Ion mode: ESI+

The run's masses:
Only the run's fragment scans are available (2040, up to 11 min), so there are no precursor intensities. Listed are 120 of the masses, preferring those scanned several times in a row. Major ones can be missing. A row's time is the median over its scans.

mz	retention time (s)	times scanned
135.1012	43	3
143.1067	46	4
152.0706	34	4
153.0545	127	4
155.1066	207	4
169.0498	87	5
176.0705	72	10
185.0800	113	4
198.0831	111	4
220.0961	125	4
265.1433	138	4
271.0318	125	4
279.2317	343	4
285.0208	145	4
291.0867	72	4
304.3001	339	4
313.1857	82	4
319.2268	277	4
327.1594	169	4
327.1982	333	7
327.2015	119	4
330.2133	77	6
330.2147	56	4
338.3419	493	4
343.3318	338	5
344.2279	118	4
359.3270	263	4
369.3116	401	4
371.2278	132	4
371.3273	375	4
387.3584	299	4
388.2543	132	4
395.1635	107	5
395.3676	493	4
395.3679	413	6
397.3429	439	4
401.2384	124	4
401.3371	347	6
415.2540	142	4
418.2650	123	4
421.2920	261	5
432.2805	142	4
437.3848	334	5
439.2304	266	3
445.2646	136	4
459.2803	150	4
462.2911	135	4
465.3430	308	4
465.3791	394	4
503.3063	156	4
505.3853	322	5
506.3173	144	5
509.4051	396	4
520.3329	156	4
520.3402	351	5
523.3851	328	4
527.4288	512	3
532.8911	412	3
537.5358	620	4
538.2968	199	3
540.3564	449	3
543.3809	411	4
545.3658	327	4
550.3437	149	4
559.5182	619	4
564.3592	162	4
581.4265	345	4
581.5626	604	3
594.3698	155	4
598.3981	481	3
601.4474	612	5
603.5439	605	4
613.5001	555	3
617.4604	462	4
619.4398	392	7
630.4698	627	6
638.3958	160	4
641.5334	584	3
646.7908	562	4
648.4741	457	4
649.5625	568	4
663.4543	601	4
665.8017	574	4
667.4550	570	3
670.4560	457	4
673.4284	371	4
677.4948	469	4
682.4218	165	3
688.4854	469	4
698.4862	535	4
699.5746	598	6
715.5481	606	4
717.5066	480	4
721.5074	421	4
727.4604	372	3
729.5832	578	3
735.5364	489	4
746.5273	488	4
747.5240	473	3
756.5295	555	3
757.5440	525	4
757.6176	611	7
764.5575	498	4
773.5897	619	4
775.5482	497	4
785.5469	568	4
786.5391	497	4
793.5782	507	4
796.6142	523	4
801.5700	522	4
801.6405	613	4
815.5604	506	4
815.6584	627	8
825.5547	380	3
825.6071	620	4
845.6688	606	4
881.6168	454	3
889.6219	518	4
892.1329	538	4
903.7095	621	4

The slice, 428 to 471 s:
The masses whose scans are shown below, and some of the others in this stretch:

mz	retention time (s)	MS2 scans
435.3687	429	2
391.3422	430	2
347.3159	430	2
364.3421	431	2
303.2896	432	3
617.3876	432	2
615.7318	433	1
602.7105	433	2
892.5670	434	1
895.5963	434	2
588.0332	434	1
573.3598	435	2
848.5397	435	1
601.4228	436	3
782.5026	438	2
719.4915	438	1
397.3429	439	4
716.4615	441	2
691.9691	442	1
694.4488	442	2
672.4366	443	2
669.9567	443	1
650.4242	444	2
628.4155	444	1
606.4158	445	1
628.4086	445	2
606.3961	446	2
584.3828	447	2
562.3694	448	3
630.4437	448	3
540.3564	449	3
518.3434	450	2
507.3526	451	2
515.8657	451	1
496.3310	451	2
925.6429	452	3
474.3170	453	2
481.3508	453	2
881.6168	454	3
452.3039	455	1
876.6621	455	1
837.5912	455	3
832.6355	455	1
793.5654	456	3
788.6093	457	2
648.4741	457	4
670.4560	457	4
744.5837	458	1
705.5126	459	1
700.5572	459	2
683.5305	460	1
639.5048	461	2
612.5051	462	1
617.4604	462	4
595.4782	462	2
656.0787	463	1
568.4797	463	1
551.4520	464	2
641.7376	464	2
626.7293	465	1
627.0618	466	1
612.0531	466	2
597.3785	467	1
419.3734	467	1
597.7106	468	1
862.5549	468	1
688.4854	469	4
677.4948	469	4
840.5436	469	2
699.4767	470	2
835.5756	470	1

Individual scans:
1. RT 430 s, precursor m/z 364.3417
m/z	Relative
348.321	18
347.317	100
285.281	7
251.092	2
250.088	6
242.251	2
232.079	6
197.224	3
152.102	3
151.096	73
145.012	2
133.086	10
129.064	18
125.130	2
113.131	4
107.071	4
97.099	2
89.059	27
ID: Ion formula probably C20H46NO4+. Another ion of the same compound would help confirm this. Confidence 0.88.
Peak formulas, by exact mass:
151.096 C6H15O4+
347.317 C20H43O4+ loss of NH3

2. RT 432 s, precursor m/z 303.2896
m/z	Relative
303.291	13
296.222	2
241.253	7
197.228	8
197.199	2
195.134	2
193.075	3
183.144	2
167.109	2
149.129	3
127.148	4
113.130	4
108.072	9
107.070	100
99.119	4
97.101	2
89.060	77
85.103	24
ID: Ion formula probably C18H39O3+. A better scan would help confirm this. Confidence 0.77.
Chance of each structure for C18H38O3 [M+H]+:
0.10 2-(2-tetradecoxyethoxy)ethanol, CCCCCCCCCCCCCCOCCOCCO
0.06 2-methoxy-3-tetradecoxypropan-1-ol, CCCCCCCCCCCCCCOCC(CO)OC
0.05 2-(2-tetradecan-4-yloxyethoxy)ethanol, CCCCCCCCCCC(CCC)OCCOCCO
0.03 2-(2-tetradecan-7-yloxyethoxy)ethanol, CCCCCCCC(CCCCCC)OCCOCCO
0.03 2-[2-(8-ethyldodecan-6-yloxy)ethoxy]ethanol, CCCCCC(CC(CC)CCCC)OCCOCCO
0.73 something else
Peak formulas, by exact mass:
107.070 C4H11O3+ loss of C14H28
241.253 C16H33O+ loss of C2H6O2
303.291 C18H39O3+ precursor

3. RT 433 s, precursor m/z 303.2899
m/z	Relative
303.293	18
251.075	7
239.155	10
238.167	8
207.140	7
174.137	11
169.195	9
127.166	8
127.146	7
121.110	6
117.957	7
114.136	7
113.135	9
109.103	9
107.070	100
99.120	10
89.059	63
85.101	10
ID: Ion formula probably C18H39O3+. A better scan would help confirm this. Confidence 0.77.
Chance of each structure for C18H38O3 [M+H]+:
0.10 2-(2-tetradecoxyethoxy)ethanol, CCCCCCCCCCCCCCOCCOCCO
0.06 2-methoxy-3-tetradecoxypropan-1-ol, CCCCCCCCCCCCCCOCC(CO)OC
0.05 2-(2-tetradecan-4-yloxyethoxy)ethanol, CCCCCCCCCCC(CCC)OCCOCCO
0.03 2-(2-tetradecan-7-yloxyethoxy)ethanol, CCCCCCCC(CCCCCC)OCCOCCO
0.03 2-[2-(8-ethyldodecan-6-yloxy)ethoxy]ethanol, CCCCCC(CC(CC)CCCC)OCCOCCO
0.73 something else
Peak formulas, by exact mass:
85.101 C6H13+
107.070 C4H11O3+ loss of C14H28
169.195 C12H25+ loss of C6H14O3
303.293 C18H39O3+ precursor

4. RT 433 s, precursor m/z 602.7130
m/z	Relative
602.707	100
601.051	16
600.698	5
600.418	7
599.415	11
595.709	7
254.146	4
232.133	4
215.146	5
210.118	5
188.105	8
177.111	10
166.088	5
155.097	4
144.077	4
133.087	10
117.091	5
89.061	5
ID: Unassigned.

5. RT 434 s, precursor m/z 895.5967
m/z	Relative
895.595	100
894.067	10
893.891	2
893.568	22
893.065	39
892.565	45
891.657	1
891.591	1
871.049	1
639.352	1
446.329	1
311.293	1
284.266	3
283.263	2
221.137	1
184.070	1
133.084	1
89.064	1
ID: Ion formula probably C44H88NaO16+. Another ion of the same compound would help confirm this.

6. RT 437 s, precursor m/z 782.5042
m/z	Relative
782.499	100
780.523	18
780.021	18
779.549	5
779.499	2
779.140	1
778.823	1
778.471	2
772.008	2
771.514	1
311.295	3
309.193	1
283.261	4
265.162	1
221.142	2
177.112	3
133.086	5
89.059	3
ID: Small ions: 89.059 C4H9O2+. Commonly read as 89.059 (polyethylene glycol unit), though other structures fit.

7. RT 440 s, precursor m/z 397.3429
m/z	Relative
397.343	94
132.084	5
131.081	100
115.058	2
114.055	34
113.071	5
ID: Ion C23H45N2O3+, likely [M+H]+ of C23H44N2O3; structure open. Confidence 0.79.
Chance of each structure for C23H44N2O3 [M+H]+:
0.16 CCCCCCCCCCCCCCCCCC(=O)NCCN1CCOC1=O (in silico)
0.84 something else
Peak formulas, by exact mass:
113.071 C5H9N2O+
114.055 C5H8NO2+
131.081 C5H11N2O2+
397.343 C23H45N2O3+ precursor

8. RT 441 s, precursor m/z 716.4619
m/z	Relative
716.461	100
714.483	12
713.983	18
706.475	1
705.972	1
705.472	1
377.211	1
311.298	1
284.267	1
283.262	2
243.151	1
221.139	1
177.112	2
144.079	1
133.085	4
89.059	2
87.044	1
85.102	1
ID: Ion formula probably C34H70NO12S+. A better scan would help confirm this.

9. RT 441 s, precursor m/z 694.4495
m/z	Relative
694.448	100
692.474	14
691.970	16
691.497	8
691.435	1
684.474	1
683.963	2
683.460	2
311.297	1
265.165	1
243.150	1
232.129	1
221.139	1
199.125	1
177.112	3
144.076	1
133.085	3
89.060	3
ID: Small ions: 144.076 C5H10N3O2+, 89.060 C4H9O2+. Commonly read as 89.060 (polyethylene glycol unit), though other structures fit.

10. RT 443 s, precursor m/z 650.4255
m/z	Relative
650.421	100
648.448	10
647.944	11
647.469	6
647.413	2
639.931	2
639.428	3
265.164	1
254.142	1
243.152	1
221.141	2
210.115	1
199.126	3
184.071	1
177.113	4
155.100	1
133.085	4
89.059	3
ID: Small ions: 89.059 C4H9O2+. Commonly read as 89.059 (polyethylene glycol unit), though other structures fit.

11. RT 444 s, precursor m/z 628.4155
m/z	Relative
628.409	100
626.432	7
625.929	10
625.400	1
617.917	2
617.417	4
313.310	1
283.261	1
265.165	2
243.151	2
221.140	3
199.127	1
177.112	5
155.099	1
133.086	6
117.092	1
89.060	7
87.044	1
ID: Small ions: 89.060 C4H9O2+, 87.044 C4H7O2+. Commonly read as 89.060 (polyethylene glycol unit), though other structures fit.

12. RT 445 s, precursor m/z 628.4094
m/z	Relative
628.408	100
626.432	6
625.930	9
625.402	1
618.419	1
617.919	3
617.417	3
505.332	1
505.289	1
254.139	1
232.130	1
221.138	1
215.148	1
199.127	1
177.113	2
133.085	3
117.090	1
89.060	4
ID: Ion formula probably C30H62NO10S+. A better scan would help confirm this.

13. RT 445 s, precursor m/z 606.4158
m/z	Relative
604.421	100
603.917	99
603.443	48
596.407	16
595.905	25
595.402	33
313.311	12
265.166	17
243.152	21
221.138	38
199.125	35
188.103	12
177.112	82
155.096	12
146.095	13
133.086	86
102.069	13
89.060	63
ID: Small ions: 89.060 C4H9O2+. Commonly read as 89.060 (polyethylene glycol unit), though other structures fit.

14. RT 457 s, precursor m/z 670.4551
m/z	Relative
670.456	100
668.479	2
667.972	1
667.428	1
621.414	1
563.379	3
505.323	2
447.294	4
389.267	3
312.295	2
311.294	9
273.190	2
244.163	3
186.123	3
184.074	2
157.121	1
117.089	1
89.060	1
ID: Small ions: 89.060 C4H9O2+.

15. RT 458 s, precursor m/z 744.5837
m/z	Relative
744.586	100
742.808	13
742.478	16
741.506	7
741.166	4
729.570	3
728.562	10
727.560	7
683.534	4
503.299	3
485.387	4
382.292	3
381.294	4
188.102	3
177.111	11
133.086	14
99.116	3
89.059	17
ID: Ion C38H82NO12+, likely [M+NH4]+ of C38H78O12; structure open.

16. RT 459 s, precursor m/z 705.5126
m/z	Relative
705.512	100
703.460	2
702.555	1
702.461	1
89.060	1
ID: Ion formula probably C36H74NaO11+. Another ion of the same compound would help confirm this.

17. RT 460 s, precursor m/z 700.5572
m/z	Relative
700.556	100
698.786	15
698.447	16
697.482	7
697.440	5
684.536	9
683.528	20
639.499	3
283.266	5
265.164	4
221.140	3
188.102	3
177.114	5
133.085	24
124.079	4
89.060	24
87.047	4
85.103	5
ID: Ion C36H78NO11+, likely [M+NH4]+ of C36H74O11; structure open.

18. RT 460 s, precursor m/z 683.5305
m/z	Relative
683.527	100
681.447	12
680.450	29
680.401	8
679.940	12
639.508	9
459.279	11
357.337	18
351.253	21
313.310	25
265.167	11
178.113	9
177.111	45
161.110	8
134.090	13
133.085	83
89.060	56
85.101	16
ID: Comes out with scan 17, and together they fit one molecule, C36H74O11, as [M+NH4]+ there and [M+H]+ here. So this ion is probably C36H75O11+.
Chance of each structure for C36H74O11 [M+H]+:
0.24 CCCCCCCCCCCCCCCCOCCOCCOCCOCCOCCOCCOCCOCCOCCOCCO
0.76 something else
Peak formulas, by exact mass:
85.101 C6H13+
89.060 C4H9O2+
313.310 C20H41O2+
351.253 C21H35O4+
357.337 C22H45O3+
459.279 C20H43O11+
639.508 C34H71O10+ loss of C2H4O
683.527 C36H75O11+ precursor

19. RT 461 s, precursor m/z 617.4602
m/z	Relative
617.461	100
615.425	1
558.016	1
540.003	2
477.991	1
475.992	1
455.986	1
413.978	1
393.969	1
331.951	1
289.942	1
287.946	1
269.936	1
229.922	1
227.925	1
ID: Composition C32H66NaO9+; not identified further. Another ion of the same compound would help confirm this.

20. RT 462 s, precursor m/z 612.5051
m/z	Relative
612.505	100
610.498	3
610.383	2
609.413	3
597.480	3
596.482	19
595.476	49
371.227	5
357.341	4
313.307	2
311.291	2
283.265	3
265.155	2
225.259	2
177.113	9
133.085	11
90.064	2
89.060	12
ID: [M+NH4]+ of C32H66O9; a weak lead is CCCCCCCCCCCCCCCCOCCOCCOCCOCCOCCOCCOCCOCCO or something close to it. A better scan would help confirm this. Confidence 0.62.
Peak formulas, by exact mass:
283.265 C18H35O2+
371.227 C16H35O9+
595.476 C32H67O9+ loss of NH3

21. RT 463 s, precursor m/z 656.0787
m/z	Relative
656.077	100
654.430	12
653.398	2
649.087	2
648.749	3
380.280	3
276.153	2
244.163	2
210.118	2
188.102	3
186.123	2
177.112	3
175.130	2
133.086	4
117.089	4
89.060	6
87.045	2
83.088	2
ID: Small ions: 89.060 C4H9O2+, 87.045 C4H7O2+. Commonly read as 89.060 (polyethylene glycol unit), though other structures fit.

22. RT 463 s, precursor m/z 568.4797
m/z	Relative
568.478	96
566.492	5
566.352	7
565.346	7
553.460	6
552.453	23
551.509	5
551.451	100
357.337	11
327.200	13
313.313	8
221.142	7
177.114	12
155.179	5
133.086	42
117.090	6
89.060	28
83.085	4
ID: [M+NH4]+ of C30H62O8; a weak lead is CCCCCCCCCCCCCCCCOCCOCCOCCOCCOCCOCCOCCO or something close to it. Confidence 0.64. Class: Organooxygen compounds.
Peak formulas, by exact mass:
83.085 C6H11+
117.090 C6H13O2+
155.179 C11H23+
327.200 C14H31O8+
551.451 C30H63O8+ loss of NH3
568.478 C30H66NO8+ precursor

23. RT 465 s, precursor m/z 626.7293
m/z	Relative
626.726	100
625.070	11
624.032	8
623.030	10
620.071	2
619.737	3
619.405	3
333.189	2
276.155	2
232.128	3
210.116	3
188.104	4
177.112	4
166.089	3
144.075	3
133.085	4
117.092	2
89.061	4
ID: Small ions: 117.092 C6H13O2+, 89.061 C4H9O2+. Commonly read as 89.061 (polyethylene glycol unit), though other structures fit.

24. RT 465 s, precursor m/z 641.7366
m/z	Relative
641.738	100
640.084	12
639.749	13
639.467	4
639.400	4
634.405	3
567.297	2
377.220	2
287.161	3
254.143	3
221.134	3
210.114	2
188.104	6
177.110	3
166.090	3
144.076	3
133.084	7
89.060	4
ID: Small ions: 144.076 C5H10N3O2+, 89.060 C4H9O2+. Commonly read as 89.060 (polyethylene glycol unit), though other structures fit.

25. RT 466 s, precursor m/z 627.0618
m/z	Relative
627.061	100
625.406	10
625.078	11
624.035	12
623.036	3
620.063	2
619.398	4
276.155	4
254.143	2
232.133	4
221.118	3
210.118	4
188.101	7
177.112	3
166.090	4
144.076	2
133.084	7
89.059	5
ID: Small ions: 144.076 C5H10N3O2+, 89.059 C4H9O2+. Commonly read as 89.059 (polyethylene glycol unit), though other structures fit.

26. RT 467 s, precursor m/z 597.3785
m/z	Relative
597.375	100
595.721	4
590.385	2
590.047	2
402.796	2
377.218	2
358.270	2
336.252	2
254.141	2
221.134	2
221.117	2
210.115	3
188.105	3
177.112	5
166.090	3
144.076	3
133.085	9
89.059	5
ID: Small ions: 144.076 C5H10N3O2+, 89.059 C4H9O2+. Commonly read as 89.059 (polyethylene glycol unit), though other structures fit.

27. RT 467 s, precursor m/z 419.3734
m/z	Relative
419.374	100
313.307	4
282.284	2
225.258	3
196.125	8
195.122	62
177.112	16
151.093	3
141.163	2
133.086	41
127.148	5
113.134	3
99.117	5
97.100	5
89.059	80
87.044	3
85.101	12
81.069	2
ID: [M+H]+ of C24H50O5; probably 2-[2-[2-(2-hexadecoxyethoxy)ethoxy]ethoxy]ethanol, CCCCCCCCCCCCCCCCOCCOCCOCCOCCO or a near isomer. Confidence 0.74. Class: Organooxygen compounds.
Peak formulas, by exact mass:
85.101 C6H13+
99.117 C7H15+
127.148 C9H19+
195.122 C8H19O5+
419.374 C24H51O5+ precursor

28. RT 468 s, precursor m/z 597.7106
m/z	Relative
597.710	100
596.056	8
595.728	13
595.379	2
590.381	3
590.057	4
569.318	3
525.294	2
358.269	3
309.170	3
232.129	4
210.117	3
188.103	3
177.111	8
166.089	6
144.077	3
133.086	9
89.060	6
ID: Small ions: 89.060 C4H9O2+. Commonly read as 89.060 (polyethylene glycol unit), though other structures fit.

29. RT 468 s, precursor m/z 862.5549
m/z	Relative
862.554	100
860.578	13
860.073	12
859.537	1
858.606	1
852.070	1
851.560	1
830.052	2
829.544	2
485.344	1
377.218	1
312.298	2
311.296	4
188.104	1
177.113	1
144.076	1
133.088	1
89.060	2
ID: Small ions: 144.076 C5H10N3O2+, 89.060 C4H9O2+.

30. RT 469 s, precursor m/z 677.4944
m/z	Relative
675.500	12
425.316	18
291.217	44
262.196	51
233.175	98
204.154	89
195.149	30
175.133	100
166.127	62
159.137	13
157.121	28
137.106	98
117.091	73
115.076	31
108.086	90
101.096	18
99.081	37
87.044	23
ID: Small ions: 99.081 C6H11O+, 87.044 C4H7O2+.

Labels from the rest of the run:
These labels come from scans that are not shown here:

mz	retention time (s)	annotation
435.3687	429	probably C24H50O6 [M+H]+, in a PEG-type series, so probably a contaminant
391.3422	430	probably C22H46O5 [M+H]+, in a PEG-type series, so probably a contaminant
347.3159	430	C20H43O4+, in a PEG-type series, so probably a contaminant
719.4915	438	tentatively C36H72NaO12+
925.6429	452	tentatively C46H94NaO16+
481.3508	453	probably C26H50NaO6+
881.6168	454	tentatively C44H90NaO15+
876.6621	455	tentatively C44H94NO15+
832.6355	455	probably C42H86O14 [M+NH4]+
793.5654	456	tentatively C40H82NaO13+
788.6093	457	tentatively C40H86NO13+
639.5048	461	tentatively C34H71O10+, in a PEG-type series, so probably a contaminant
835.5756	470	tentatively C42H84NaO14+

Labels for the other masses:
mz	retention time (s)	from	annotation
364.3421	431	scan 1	tentatively C20H46NO4+
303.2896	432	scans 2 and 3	tentatively C18H39O3+, in a PEG-type series, so probably a contaminant
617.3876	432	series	likely a PEG-type polymer or detergent, in a series with steps of C2H4O
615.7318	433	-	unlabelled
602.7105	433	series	likely a PEG-type polymer or detergent, in a series with steps of C2H4O
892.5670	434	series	likely a PEG-type polymer or detergent, in a series with steps of C2H4O
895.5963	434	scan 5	tentatively C44H88NaO16+
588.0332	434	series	likely a PEG-type polymer or detergent, in a series with steps of C2H4O
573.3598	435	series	likely a PEG-type polymer or detergent, in a series with steps of C2H4O
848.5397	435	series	likely a PEG-type polymer or detergent, in a series with steps of C2H4O
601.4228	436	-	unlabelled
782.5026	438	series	likely a PEG-type polymer or detergent, in a series with steps of C2H4O
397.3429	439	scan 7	probably C23H44N2O3 [M+H]+
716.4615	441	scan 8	tentatively C34H70NO12S+, in a PEG-type series, so probably a contaminant
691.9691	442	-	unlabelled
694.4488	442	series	likely a PEG-type polymer or detergent, in a series with steps of C2H4O
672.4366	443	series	likely a PEG-type polymer or detergent, in a series with steps of C2H4O
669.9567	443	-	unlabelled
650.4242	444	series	likely a PEG-type polymer or detergent, in a series with steps of C2H4O
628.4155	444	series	likely a PEG-type polymer or detergent, in a series with steps of C2H4O
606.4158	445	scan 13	unlabelled
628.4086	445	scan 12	tentatively C30H62NO10S+, in a PEG-type series, so probably a contaminant
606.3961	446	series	likely a PEG-type polymer or detergent, in a series with steps of C2H4O
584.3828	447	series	likely a PEG-type polymer or detergent, in a series with steps of C2H4O
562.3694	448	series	likely a PEG-type polymer or detergent, in a series with steps of C2H4O
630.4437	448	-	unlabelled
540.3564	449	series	likely a PEG-type polymer or detergent, in a series with steps of C2H4O
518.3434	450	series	likely a PEG-type polymer or detergent, in a series with steps of C2H4O
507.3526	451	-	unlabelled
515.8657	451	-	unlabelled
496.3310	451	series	likely a PEG-type polymer or detergent, in a series with steps of C2H4O
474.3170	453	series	likely a PEG-type polymer or detergent, in a series with steps of C2H4O
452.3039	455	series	likely a PEG-type polymer or detergent, in a series with steps of C2H4O
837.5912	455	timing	probably [M+Na]+ of the molecule that gives 832.6355 (C42H86O14)
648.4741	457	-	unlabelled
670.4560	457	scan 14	unlabelled
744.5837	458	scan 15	probably C38H78O12 [M+NH4]+
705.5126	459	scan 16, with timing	probably [M+Na]+ of the molecule that gives 700.5572 (C36H74O11)
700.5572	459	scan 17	probably C36H74O11 [M+NH4]+
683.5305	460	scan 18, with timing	probably [M+H]+ of the molecule that gives 700.5572 (C36H74O11)
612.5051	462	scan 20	tentatively CCCCCCCCCCCCCCCCOCCOCCOCCOCCOCCOCCOCCOCCO or an isomer, C32H66O9 [M+NH4]+, usually a lab contaminant
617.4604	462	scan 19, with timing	probably [M+Na]+ of the molecule that gives 612.5051 (tentatively CCCCCCCCCCCCCCCCOCCOCCOCCOCCOCCOCCOCCOCCO or an isomer), usually a lab contaminant
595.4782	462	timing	probably [M+H]+ of the molecule that gives 612.5051 (tentatively CCCCCCCCCCCCCCCCOCCOCCOCCOCCOCCOCCOCCOCCO or an isomer), usually a lab contaminant
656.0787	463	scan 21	unlabelled
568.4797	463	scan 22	tentatively CCCCCCCCCCCCCCCCOCCOCCOCCOCCOCCOCCOCCO or an isomer, C30H62O8 [M+NH4]+, usually a lab contaminant
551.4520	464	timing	probably [M+H]+ of the molecule that gives 568.4797 (tentatively CCCCCCCCCCCCCCCCOCCOCCOCCOCCOCCOCCOCCO or an isomer), usually a lab contaminant
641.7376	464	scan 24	unlabelled
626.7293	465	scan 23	unlabelled
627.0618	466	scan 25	unlabelled
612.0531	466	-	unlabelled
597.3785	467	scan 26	unlabelled
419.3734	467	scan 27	likely 2-[2-[2-(2-hexadecoxyethoxy)ethoxy]ethoxy]ethanol or an isomer, C24H50O5 [M+H]+, usually a lab contaminant
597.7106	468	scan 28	unlabelled
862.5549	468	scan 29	unlabelled
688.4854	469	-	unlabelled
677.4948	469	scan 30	unlabelled
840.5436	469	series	likely a PEG-type polymer or detergent, in a series with steps of C2H4O
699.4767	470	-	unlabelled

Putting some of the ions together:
- At 455 s, 2 masses probably come from one molecule, C42H86O14: 832.6355 [M+NH4]+ and 837.5912 [M+Na]+.
- At 459 s, 3 masses probably come from one molecule, C36H74O11: 700.5572 [M+NH4]+, 683.5305 [M+H]+ and 705.5126 [M+Na]+.
- At 462 s, 3 masses probably come from one molecule, tentatively CCCCCCCCCCCCCCCCOCCOCCOCCOCCOCCOCCOCCOCCO or an isomer (C32H66O9), usually a lab contaminant: 612.5051 [M+NH4]+, 595.4782 [M+H]+ and 617.4604 [M+Na]+.
- At 463 s, 2 masses probably come from one molecule, tentatively CCCCCCCCCCCCCCCCOCCOCCOCCOCCOCCOCCOCCO or an isomer (C30H62O8), usually a lab contaminant: 568.4797 [M+NH4]+ and 551.4520 [M+H]+.